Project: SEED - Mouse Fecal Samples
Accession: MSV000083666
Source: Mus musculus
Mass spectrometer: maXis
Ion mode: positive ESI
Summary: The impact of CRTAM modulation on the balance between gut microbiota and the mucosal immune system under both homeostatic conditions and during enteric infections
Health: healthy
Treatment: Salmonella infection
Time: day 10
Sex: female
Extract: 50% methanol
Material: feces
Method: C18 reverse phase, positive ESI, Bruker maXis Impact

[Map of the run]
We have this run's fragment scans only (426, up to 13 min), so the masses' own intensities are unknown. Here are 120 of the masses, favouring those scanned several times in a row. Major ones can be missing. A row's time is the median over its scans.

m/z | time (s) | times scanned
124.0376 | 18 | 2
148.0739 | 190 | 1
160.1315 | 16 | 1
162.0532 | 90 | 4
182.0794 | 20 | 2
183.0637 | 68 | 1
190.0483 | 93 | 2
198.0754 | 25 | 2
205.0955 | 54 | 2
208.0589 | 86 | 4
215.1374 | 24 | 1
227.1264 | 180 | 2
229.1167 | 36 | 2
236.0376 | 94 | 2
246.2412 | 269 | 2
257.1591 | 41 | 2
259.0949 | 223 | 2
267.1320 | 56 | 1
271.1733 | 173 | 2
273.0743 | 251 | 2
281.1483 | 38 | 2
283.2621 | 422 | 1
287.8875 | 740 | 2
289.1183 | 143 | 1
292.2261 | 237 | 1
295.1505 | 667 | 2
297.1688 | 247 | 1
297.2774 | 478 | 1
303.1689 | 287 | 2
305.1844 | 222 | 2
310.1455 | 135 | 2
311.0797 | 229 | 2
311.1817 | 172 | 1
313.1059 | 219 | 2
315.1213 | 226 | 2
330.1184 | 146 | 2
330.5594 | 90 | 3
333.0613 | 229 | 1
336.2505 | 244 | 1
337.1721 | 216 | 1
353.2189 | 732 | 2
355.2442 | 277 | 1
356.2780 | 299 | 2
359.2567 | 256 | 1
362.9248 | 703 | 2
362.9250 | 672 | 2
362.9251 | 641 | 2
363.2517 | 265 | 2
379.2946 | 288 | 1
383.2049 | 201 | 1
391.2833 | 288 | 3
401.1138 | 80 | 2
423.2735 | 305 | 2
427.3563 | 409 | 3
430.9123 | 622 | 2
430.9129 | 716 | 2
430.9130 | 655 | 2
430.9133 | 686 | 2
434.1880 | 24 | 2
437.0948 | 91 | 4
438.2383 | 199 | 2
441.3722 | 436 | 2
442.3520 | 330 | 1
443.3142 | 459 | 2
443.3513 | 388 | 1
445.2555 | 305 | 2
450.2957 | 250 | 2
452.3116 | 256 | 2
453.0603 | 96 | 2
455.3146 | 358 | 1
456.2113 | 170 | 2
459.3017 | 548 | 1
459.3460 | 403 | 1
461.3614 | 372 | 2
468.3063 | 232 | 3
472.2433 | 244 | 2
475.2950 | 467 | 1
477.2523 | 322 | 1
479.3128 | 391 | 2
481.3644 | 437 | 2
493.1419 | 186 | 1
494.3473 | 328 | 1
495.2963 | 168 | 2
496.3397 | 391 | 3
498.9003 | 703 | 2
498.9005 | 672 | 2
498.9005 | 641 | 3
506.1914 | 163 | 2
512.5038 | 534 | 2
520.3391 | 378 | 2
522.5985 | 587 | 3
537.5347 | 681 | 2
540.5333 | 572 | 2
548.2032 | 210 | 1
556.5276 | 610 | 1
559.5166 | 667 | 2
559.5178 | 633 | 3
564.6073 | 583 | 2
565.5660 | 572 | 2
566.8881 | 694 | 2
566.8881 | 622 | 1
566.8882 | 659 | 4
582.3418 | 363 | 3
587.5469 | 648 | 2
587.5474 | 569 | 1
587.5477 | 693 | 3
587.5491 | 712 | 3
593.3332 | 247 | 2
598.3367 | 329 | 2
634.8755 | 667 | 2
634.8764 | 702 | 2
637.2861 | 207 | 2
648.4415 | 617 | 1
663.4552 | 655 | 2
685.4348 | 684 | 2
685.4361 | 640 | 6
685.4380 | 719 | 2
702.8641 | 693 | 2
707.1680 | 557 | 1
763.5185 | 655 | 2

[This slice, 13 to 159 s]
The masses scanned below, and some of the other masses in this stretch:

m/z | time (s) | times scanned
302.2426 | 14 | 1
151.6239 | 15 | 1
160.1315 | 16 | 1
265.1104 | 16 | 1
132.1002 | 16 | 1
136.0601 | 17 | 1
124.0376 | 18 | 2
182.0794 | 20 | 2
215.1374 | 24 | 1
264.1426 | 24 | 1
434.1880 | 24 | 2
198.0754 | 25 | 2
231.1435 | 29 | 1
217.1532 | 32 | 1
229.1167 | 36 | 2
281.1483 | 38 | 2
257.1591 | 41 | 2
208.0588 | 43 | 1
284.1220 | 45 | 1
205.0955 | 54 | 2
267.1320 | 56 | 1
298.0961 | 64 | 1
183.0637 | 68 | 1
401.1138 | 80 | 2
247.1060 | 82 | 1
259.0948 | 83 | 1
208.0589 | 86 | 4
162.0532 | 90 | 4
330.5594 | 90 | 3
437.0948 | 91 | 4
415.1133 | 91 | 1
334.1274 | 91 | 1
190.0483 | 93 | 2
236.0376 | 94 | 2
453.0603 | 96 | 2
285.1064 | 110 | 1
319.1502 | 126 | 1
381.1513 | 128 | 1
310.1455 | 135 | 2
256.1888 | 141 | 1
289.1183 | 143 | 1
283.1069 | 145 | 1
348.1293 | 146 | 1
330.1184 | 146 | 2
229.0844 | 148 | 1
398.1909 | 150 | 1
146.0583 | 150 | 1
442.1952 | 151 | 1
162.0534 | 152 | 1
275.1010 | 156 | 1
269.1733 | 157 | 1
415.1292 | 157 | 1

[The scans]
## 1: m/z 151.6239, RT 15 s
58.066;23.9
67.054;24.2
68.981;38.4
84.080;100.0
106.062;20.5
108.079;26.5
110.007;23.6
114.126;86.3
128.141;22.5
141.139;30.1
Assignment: No confident match or formula.

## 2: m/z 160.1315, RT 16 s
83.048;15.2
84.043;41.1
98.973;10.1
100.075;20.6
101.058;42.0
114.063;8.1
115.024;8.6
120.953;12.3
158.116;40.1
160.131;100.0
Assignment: Composition C8H18NO2+; not identified further. Confidence 0.99.
Peaks:
- 160.131 = precursor
- 101.058 = C5H9O2+ loss of C3H9N
- 100.075 = C5H10NO+ loss of C3H8O
- 84.043 = C4H6NO+
- 83.048 = C5H7O+

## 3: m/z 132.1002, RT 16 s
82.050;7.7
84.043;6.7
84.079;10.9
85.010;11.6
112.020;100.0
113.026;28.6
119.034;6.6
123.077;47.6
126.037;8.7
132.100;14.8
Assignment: Likely formula C6H13NO2 ([M+H]+, ion C6H14NO2+). Some main peaks are unassigned, so the spectrum may be mixed.

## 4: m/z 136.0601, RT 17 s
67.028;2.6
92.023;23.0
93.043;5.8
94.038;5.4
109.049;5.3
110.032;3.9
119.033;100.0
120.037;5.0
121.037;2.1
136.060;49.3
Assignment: Composition C5H6N5+; not identified further. Confidence 1.00. Likely class: Imidazopyrimidines.
Peaks:
- 136.060 = precursor
- 119.033 = C5H3N4+ loss of NH3
- 109.049 = C4H5N4+ loss of HCN
- 94.038 = C4H4N3+ loss of CH2N2
- 92.023 = C4H2N3+ loss of CH4N2

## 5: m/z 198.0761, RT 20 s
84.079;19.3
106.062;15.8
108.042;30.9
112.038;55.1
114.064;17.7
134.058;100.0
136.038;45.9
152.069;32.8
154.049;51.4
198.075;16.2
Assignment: Composition C9H12NO4+; not identified further. A better scan would help confirm this. Confidence 0.91.
Peaks:
- 198.075 = precursor
- 154.049 = C7H8NO3+ loss of C2H4O
- 152.069 = C8H10NO2+ loss of CH2O2
- 136.038 = C7H6NO2+ loss of C2H6O2
- 134.058 = C8H8NO+ loss of CH2O2 + H2O
- 112.038 = C5H6NO2+ loss of C4H6O2
- 108.042 = C6H6NO+ loss of C3H6O3
- 106.062 = C7H8N+ loss of C2H4O4
- 84.079 = C5H10N+

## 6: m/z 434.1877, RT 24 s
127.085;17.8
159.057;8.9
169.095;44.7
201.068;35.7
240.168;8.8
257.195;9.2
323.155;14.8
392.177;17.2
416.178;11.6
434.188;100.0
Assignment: Likely formula C17H31N5O4S2 ([M+H]+, ion C17H32N5O4S2+). A better scan would help confirm this. Confidence 0.80.
Peaks:
- 434.188 = precursor
- 416.178 = C17H30N5O3S2+ loss of H2O
- 392.177 = C15H30N5O3S2+ loss of C2H2O
- 323.155 = C12H27N4O2S2+
- 257.195 = C12H25N4O2+
- 240.168 = C12H22N3O2+
- 169.095 = C8H13N2O2+
- 159.057 = C6H11N2OS+
- 127.085 = C6H11N2O+

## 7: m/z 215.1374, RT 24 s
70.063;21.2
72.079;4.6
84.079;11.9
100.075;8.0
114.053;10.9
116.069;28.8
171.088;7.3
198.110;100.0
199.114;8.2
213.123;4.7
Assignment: Likely formula C10H18N2O3 ([M+H]+, ion C10H19N2O3+). Confidence 0.93. Likely class: Carboxylic acids and derivatives.
Peaks:
- 198.110 = C10H16NO3+ loss of NH3
- 116.069 = C5H10NO2+ loss of C5H9NO
- 114.053 = C5H8NO2+
- 100.075 = C5H10NO+
- 84.079 = C5H10N+
- 72.079 = C4H10N+
- 70.063 = C4H8N+

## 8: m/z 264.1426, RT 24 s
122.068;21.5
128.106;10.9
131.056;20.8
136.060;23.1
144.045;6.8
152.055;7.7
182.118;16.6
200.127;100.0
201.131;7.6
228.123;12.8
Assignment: Composition C11H22NO6+; not identified further. Confidence 0.94. Likely class: Carboxylic acids and derivatives.
Possible structures for C11H21NO6 [M+H]+ (probability):
- CC(C)CC(NCC(=O)C(O)C(O)CO)C(=O)O, p=0.28
- CC(C)CC(NCC1(O)OCC(O)C1O)C(=O)O (in silico), p=0.13
- something else, p=0.59
Peaks:
- 228.123 = C11H18NO4+ loss of 2 H2O
- 200.127 = C10H18NO3+ loss of CH2O2 + H2O
- 152.055 = C4H10NO5+
- 136.060 = C4H10NO4+
- 128.106 = C7H14NO+

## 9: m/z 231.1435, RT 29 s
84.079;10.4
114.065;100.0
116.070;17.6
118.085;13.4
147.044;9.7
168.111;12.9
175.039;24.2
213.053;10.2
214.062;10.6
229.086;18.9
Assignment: Likely formula C9H18N4O3 ([M+H]+, ion C9H19N4O3+). Confidence 0.73. Likely class: Carboxylic acids and derivatives.
Possible structures for C9H18N4O3 [M+H]+ (probability):
- CC(C)C(NC(=O)CN(C)C(=N)N)C(=O)O, p=0.43
- CC(NC(=N)N)C(=O)NC(C(=O)O)C(C)C (in silico), p=0.06
- something else, p=0.51
Peaks:
- 168.111 = C8H14N3O+ loss of CH5NO2
- 118.085 = C5H12NO2+
- 114.065 = C4H8N3O+
- 84.079 = C5H10N+

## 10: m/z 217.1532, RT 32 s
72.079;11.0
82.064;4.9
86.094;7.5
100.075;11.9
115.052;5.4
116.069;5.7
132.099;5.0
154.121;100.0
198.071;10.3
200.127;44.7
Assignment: Likely formula C10H20N2O3 ([M+H]+, ion C10H21N2O3+). Confidence 0.87. Likely class: Carboxylic acids and derivatives.
Peaks:
- 200.127 = C10H18NO3+ loss of NH3
- 154.121 = C9H16NO+ loss of CH5NO2
- 132.099 = C6H14NO2+ loss of C4H7NO
- 116.069 = C5H10NO2+
- 115.052 = C9H7+
- 100.075 = C5H10NO+
- 86.094 = C5H12N+
- 82.064 = C5H8N+
- 72.079 = C4H10N+

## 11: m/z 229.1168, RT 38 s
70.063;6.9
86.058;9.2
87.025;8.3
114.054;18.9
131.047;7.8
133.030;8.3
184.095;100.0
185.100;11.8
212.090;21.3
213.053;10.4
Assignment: Likely formula C10H16N2O4 ([M+H]+, ion C10H17N2O4+). Confidence 0.92. Likely class: Carboxylic acids and derivatives.
Possible structures for C10H16N2O4 [M+H]+ (probability):
- NC(=O)CCCC(=O)N1CCCC1C(=O)O (in silico), p=0.22
- CC(CC(N)=O)C(=O)N1CCCC1C(=O)O, p=0.04
- something else, p=0.74
Peaks:
- 212.090 = C10H14NO4+ loss of NH3
- 184.095 = C9H14NO3+ loss of CH3NO
- 131.047 = C9H7O+
- 114.054 = C5H8NO2+
- 86.058 = C4H8NO+

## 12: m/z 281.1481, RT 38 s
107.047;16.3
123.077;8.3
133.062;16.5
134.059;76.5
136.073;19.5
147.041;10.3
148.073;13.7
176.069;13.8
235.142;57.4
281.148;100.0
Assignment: Likely formula C14H20N2O4 ([M+H]+, ion C14H21N2O4+). Confidence 0.79. Likely class: Carboxylic acids and derivatives.
Possible structures for C14H20N2O4 [M+H]+ (probability):
- CCCNCC(=O)NC(Cc1ccc(O)cc1)C(=O)O, p=0.11
- CC(C)NCC(=O)NC(Cc1ccc(O)cc1)C(=O)O, p=0.08
- 2-(5-aminopentanoylamino)-3-(4-hydroxyphenyl)propanoic acid, NCCCCC(=O)NC(Cc1ccc(O)cc1)C(=O)O, p=0.07
- something else, p=0.74
Peaks:
- 281.148 = precursor
- 235.142 = C13H19N2O2+ loss of CH2O2
- 176.069 = C10H10NO2+
- 148.073 = C9H10NO+
- 136.073 = C8H10NO+
- 134.059 = C8H8NO+
- 133.062 = C9H9O+
- 107.047 = C7H7O+

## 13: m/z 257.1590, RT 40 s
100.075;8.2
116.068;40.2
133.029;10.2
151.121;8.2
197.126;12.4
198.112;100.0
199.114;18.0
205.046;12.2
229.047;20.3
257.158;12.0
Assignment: Likely formula C11H20N4O3 ([M+H]+, ion C11H21N4O3+). Confidence 0.71.
Possible structures for C11H20N4O3 [M+H]+ (probability):
- NC(N)=NCCCCC(=O)N1CCCC1C(=O)O (in silico), p=0.17
- something else, p=0.83
Peaks:
- 257.158 = precursor
- 198.112 = C10H16NO3+ loss of CH5N3
- 197.126 = C10H17N2O2+ loss of CH4N2O
- 151.121 = C9H15N2+
- 116.068 = C5H10NO2+
- 100.075 = C5H10NO+

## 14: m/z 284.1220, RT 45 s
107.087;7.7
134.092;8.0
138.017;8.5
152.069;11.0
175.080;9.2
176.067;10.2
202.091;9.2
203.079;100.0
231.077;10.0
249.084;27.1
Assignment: Mass differences fit H2O + NH3 to 249.084. Candidate ion formulas, none certain: C12H18N3O5+ 0.79. Top candidate: [M+H]+ of C12H17N3O5. Assuming C12H18N3O5+: assigned product ions: 249.084 C12H13N2O4+, 203.079 C11H11N2O2+, 176.067 C10H10NO2+, 152.069 C8H10NO2+, 138.017 C6H4NO3+.

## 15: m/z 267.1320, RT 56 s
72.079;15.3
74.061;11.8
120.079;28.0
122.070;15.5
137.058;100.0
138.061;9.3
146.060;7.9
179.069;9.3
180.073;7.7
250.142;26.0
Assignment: Best ion formula, uncertain: C13H19N2O4+. Confidence 0.69. Likely class: Carboxylic acids and derivatives. A better scan would help confirm this.
Peaks:
- 179.069 = C10H11O3+ loss of C3H8N2O
- 146.060 = C9H8NO+
- 137.058 = C8H9O2+
- 120.079 = C8H10N+
- 74.061 = C3H8NO+
- 72.079 = C4H10N+

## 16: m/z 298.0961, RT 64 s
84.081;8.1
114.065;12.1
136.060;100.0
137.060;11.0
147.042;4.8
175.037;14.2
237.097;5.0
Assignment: Likely 5'-methylthioadenosine, CSCC1OC(n2cnc3c(N)ncnc32)C(O)C1O or a close isomer (C11H15N5O3S, [M+H]+). Confidence 0.73.
Possible structures for C11H15N5O3S [M+H]+ (probability):
- 5'-methylthioadenosine, CSCC1OC(n2cnc3c(N)ncnc32)C(O)C1O, p=0.37
- something else, p=0.63
Peaks:
- 237.097 = C10H13N4O3+ loss of CH3NS
- 136.060 = C5H6N5+
- 114.065 = C4H8N3O+
- 84.081 = C5H10N+

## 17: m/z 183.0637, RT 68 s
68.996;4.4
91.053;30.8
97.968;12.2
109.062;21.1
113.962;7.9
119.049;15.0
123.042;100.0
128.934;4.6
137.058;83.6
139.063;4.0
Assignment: Likely formula C9H10O4 ([M+H]+, ion C9H11O4+). Confidence 0.99. Likely class: Phenylpropanoic acids.
Possible structures for C9H10O4 [M+H]+ (probability):
- 3,5-Dihydroxyphenylpropionoic acid, O=C(O)CCc1cc(O)cc(O)c1, p=0.29
- O=C(O)CCC1=CC(=O)C(O)C=C1 (in silico), p=0.03
- Hydroxyphenyllactic acid, O=C(O)C(O)Cc1ccc(O)cc1, p=0.03
- something else, p=0.65
Peaks:
- 137.058 = C8H9O2+ loss of CH2O2
- 123.042 = C7H7O2+ loss of C2H4O2
- 119.049 = C8H7O+ loss of CH2O2 + H2O
- 109.062 = C7H9O+ loss of C2H2O3
- 91.053 = C7H7+ loss of C2H4O4
- 68.996 = C3HO2+

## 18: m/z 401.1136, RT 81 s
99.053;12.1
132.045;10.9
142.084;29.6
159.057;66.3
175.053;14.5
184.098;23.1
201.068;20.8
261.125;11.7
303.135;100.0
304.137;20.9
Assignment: [M+H]+ of C13H25N2O8PS; best candidate, uncertain: S-acetylphosphopantotheine, CC(=O)SCCNC(=O)CCNC(=O)C(O)C(C)(C)COP(=O)(O)O. Confidence 0.64. Likely class: Carboxylic acids and derivatives. A better scan would help confirm this.
Possible structures for C13H25N2O8PS [M+H]+ (probability):
- S-acetylphosphopantotheine, CC(=O)SCCNC(=O)CCNC(=O)C(O)C(C)(C)COP(=O)(O)O, p=0.64
- something else, p=0.36
Peaks:
- 303.135 = C13H23N2O4S+ loss of H3PO4
- 261.125 = C11H21N2O3S+
- 159.057 = C6H11N2OS+
- 142.084 = C7H12NO2+
- 132.045 = C5H10NOS+
- 99.053 = C4H7N2O+

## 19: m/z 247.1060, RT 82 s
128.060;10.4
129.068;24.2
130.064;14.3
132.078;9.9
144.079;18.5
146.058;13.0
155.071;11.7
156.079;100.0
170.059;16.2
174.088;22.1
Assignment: Likely formula C13H14N2O3 ([M+H]+, ion C13H15N2O3+). Confidence 0.97.
Possible structures for C13H14N2O3 [M+H]+ (probability):
- O=C(O)C1Cc2c([nH]c3ccccc23)C(CO)N1, p=0.38
- 3-(2-acetyl-1H-indol-3-yl)-2-aminopropanoic acid, CC(=O)c1[nH]c2ccccc2c1CC(N)C(=O)O, p=0.04
- 3-(3-acetylindol-3-yl)-2-aminopropanoic acid, CC(=O)C1(CC(N)C(=O)O)C=Nc2ccccc21, p=0.03
- something else, p=0.55
Peaks:
- 174.088 = C11H12NO+ loss of C2H3NO2
- 170.059 = C11H8NO+ loss of C2H7NO2
- 156.079 = C11H10N+ loss of C2H5NO3
- 146.058 = C9H8NO+
- 144.079 = C10H10N+
- 132.078 = C9H10N+
- 130.064 = C9H8N+
- 129.068 = C10H9+

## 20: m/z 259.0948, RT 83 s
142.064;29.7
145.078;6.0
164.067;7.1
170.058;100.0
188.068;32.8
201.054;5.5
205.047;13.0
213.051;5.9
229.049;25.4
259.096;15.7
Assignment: Likely calcium adduct ion: CaC9H19N2O4+. Confidence 0.66.

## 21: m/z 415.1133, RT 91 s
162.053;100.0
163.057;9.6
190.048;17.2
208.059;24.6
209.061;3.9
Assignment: Composition C20H19N2O8+; not identified further. Confidence 0.98.
Possible structures for C10H9NO4 [2M+H]+ (probability):
- 2-(6-hydroxy-2-oxo-1,3-dihydroindol-3-yl)acetic acid, O=C(O)CC1C(=O)Nc2cc(O)ccc21, p=0.29
- 2-(5-hydroxy-2-oxo-1,3-dihydroindol-3-yl)acetic acid, O=C(O)CC1C(=O)Nc2ccc(O)cc21 (in silico), p=0.07
- 2-(7-hydroxy-2-oxo-1,3-dihydroindol-3-yl)acetic acid, O=C(O)CC1C(=O)Nc2c(O)cccc21, p=0.03
- 8-hydroxy-2-oxo-3,4-dihydro-1H-quinoline-4-carboxylic acid, O=C1CC(C(=O)O)c2cccc(O)c2N1, p=0.03
- something else, p=0.58
Peaks:
- 208.059 = C10H10NO4+
- 190.048 = C10H8NO3+
- 162.053 = C9H8NO2+

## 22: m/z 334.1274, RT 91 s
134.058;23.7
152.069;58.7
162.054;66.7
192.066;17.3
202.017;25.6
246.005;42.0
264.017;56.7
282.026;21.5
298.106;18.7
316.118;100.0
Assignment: Best ion formula, uncertain: C17H20NO6+. Confidence 0.60.
Peaks:
- 316.118 = C17H18NO5+ loss of H2O
- 298.106 = C17H16NO4+ loss of 2 H2O
- 162.054 = C9H8NO2+
- 152.069 = C8H10NO2+
- 134.058 = C8H8NO+

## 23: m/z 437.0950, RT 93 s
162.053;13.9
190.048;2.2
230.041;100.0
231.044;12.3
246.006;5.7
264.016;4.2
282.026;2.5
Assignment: Best ion formula, uncertain: C20H18N2NaO8+. Confidence 0.87.
Peaks:
- 162.053 = C9H8NO2+

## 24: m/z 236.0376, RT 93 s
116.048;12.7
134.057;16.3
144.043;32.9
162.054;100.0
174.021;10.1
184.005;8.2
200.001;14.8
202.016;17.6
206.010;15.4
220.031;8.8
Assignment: Candidate ion formulas, none certain: C11H10NO3S+ 0.51. Top candidate: [M+H]+ of C11H9NO3S. Assuming C11H10NO3S+: assigned product ions: 184.005 C7H6NO3S+, 162.054 C9H8NO2+, 144.043 C9H6NO+, 134.057 C8H8NO+, 116.048 C8H6N+.

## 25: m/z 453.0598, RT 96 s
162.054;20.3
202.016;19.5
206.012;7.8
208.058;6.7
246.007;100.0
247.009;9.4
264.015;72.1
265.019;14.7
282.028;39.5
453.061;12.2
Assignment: Candidate ion formulas, none certain: C18H17N2O10S+ 0.09.

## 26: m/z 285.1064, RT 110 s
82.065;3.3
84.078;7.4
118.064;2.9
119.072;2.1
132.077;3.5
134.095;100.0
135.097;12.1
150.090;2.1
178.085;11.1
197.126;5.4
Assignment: Candidate ion formulas, none certain: C12H17N2O6+ 0.41.

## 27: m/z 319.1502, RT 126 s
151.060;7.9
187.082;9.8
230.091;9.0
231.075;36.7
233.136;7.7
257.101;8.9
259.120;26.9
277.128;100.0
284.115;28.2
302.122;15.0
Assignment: Likely formula C14H18N6O3 ([M+H]+, ion C14H19N6O3+). Confidence 0.75.
Peaks:
- 302.122 = C14H16N5O3+ loss of NH3
- 277.128 = C13H17N4O3+ loss of CH2N2
- 257.101 = C13H13N4O2+ loss of CH6N2O
- 233.136 = C12H17N4O+ loss of C2H2N2O2
- 231.075 = C12H11N2O3+ loss of C2H8N4
- 230.091 = C12H12N3O2+ loss of C2H7N3O
- 187.082 = C6H11N4O3+
- 151.060 = C6H7N4O+

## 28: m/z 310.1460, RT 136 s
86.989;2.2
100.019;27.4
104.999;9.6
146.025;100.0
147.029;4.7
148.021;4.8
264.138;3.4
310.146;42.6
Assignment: Best ion formula, uncertain: C16H24NO3S+. Confidence 0.56.
Possible structures for C16H23NO3S [M+H]+ (probability):
- CCC(C)(C)c1ccc(OCC2NC(C(=O)O)CS2)cc1, p=0.10
- Cc1ccc(C(C)(C)C)c(OCC2NC(C(=O)O)CS2)c1, p=0.08
- something else, p=0.82
Peaks:
- 310.146 = precursor
- 148.021 = C8H6NS+
- 146.025 = C5H8NO2S+
- 104.999 = C3H5O2S+
- 100.019 = C4H6NS+

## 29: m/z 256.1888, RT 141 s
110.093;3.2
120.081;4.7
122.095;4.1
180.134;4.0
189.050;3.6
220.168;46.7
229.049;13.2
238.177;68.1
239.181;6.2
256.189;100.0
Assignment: Likely formula C14H25NO3 ([M+H]+, ion C14H26NO3+). Confidence 0.90.
Peaks:
- 256.189 = precursor
- 238.177 = C14H24NO2+ loss of H2O
- 220.168 = C14H22NO+ loss of 2 H2O
- 122.095 = C8H12N+
- 120.081 = C8H10N+

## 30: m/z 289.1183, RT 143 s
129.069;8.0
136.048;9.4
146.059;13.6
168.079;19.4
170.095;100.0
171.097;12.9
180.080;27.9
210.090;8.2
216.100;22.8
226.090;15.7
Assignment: Likely formula C15H16N2O4 ([M+H]+, ion C15H17N2O4+). Confidence 0.94.
Possible structures for C15H16N2O4 [M+H]+ (probability):
- O=C(O)CCC1NC(C(=O)O)Cc2c1[nH]c1ccccc21, p=0.49
- O=C(O)CCC1(C(=O)O)NCCc2c1[nH]c1ccccc21, p=0.09
- something else, p=0.42
Peaks:
- 216.100 = C13H14NO2+ loss of C2H3NO2
- 210.090 = C14H12NO+ loss of CH5NO3
- 180.080 = C13H10N+
- 170.095 = C12H12N+
- 168.079 = C12H10N+
- 146.059 = C9H8NO+
- 129.069 = C10H9+

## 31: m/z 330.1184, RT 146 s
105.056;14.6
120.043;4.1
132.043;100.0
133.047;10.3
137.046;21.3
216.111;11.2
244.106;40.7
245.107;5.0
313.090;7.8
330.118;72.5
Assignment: Unassigned.

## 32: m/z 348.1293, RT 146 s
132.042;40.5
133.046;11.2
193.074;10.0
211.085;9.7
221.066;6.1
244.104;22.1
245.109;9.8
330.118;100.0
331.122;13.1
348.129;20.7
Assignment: Mass differences fit H2O to 330.118.

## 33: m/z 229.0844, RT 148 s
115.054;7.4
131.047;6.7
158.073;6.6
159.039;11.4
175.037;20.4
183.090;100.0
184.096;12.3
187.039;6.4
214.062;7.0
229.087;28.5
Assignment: Composition C14H13O3+; not identified further. A better scan would help confirm this. Some main peaks are unassigned, so the spectrum may be mixed.

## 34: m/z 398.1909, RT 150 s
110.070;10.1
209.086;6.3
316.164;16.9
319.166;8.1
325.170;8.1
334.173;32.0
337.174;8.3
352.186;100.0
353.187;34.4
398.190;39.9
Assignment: Mass differences fit CH2O2 to 352.186, CH2O2 + H2O to 334.173. Candidate ion formulas, none certain: C18H28N3O7+ 0.52. Top candidate: [M+H]+ of C18H27N3O7. Assuming C18H28N3O7+: assigned ions: 352.186 C17H26N3O5+, 337.174 C17H25N2O5+, 334.173 C17H24N3O4+, 325.170 C16H25N2O5+, 316.164 C17H22N3O3+, 110.070 C5H8N3+.

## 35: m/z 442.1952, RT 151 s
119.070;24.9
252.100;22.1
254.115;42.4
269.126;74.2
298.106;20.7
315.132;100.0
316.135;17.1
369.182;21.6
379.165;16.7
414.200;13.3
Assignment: Likely formula C23H27N3O6 ([M+H]+, ion C23H28N3O6+). Confidence 0.95. Likely class: Carboxylic acids and derivatives.
Possible structures for C23H27N3O6 [M+H]+ (probability):
- CC(C)C1NC(=O)C(N)Cc2ccc(O)c(c2)Oc2ccc(cc2)CC(C(=O)O)NC1=O (in silico), p=0.17
- something else, p=0.83
Peaks:
- 414.200 = C22H28N3O5+ loss of CO
- 379.165 = C22H23N2O4+ loss of CH5NO2
- 298.106 = C17H16NO4+
- 269.126 = C16H17N2O2+
- 254.115 = C16H16NO2+
- 252.100 = C16H14NO2+
- 119.070 = C5H11O3+

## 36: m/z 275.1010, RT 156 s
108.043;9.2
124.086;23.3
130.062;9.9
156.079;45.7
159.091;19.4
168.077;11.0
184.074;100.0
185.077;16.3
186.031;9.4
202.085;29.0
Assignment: Candidate ion formulas, none certain: C14H15N2O4+ 0.77. Top candidate: [M+H]+ of C14H14N2O4. Assuming C14H15N2O4+: assigned ions: 202.085 C12H12NO2+, 168.077 C12H10N+, 159.091 C10H11N2+, 156.079 C11H10N+, 108.043 C6H6NO+.

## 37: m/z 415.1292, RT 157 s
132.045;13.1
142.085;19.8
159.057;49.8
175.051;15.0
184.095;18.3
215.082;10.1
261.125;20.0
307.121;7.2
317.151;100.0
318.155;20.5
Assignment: Likely CCC(=O)SCCNC(=O)CCNC(=O)C(O)C(C)(C)COP(=O)(O)O (C14H27N2O8PS, [M+H]+). Confidence 0.73. Likely class: Carboxylic acids and derivatives.
Possible structures for C14H27N2O8PS [M+H]+ (probability):
- CCC(=O)SCCNC(=O)CCNC(=O)C(O)C(C)(C)COP(=O)(O)O, p=0.73
- something else, p=0.27
Peaks:
- 317.151 = C14H25N2O4S+ loss of H3PO4
- 184.095 = C9H14NO3+
- 142.085 = C7H12NO2+
- 132.045 = C5H10NOS+

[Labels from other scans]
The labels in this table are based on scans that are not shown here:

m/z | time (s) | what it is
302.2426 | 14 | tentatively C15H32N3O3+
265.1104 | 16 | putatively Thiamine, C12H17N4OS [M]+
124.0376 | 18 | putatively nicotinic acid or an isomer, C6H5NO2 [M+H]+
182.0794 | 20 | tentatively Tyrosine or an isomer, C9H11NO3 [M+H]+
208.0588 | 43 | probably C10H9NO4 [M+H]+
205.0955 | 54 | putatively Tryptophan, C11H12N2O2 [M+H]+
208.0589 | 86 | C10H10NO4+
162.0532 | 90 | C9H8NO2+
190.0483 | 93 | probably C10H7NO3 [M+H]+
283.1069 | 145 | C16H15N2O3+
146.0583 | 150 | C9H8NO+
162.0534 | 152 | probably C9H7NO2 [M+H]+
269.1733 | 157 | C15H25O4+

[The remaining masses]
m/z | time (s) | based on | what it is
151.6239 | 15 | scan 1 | no label
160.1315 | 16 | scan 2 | C8H18NO2+
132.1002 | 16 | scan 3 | probably C6H13NO2 [M+H]+ (the spectrum may be mixed)
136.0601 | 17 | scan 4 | C5H6N5+
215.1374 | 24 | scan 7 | probably C10H18N2O3 [M+H]+
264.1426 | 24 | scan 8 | C11H22NO6+
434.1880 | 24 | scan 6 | probably C17H31N5O4S2 [M+H]+
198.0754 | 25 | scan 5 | probably C9H12NO4+
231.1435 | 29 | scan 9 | probably C9H18N4O3 [M+H]+
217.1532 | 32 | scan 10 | probably C10H20N2O3 [M+H]+
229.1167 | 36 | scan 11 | probably C10H16N2O4 [M+H]+
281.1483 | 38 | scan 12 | probably C14H20N2O4 [M+H]+
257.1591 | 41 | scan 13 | probably C11H20N4O3 [M+H]+
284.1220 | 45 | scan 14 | no label
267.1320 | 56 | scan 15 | tentatively C13H19N2O4+
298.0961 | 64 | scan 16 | likely 5'-methylthioadenosine or an isomer, C11H15N5O3S [M+H]+
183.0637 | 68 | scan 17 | probably C9H10O4 [M+H]+
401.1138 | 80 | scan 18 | tentatively S-acetylphosphopantotheine, C13H25N2O8PS [M+H]+
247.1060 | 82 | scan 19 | probably C13H14N2O3 [M+H]+
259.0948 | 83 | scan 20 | probably a calcium adduct ion
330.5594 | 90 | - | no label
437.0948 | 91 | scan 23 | tentatively C20H18N2NaO8+
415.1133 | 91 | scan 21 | C20H19N2O8+
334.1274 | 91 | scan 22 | tentatively C17H20NO6+
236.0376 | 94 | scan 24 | no label
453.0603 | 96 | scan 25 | no label
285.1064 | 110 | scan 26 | no label
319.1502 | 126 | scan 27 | probably C14H18N6O3 [M+H]+
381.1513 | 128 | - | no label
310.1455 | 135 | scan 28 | tentatively C16H24NO3S+
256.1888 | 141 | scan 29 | probably C14H25NO3 [M+H]+
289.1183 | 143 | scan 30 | probably C15H16N2O4 [M+H]+
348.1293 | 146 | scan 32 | no label
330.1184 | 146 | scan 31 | no label
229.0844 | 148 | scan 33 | probably C14H13O3+ (the spectrum may be mixed)
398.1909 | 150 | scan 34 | no label
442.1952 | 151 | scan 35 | probably C23H27N3O6 [M+H]+
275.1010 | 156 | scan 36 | no label
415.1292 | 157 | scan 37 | likely CCC(=O)SCCNC(=O)CCNC(=O)C(O)C(C)(C)COP(=O)(O)O, C14H27N2O8PS [M+H]+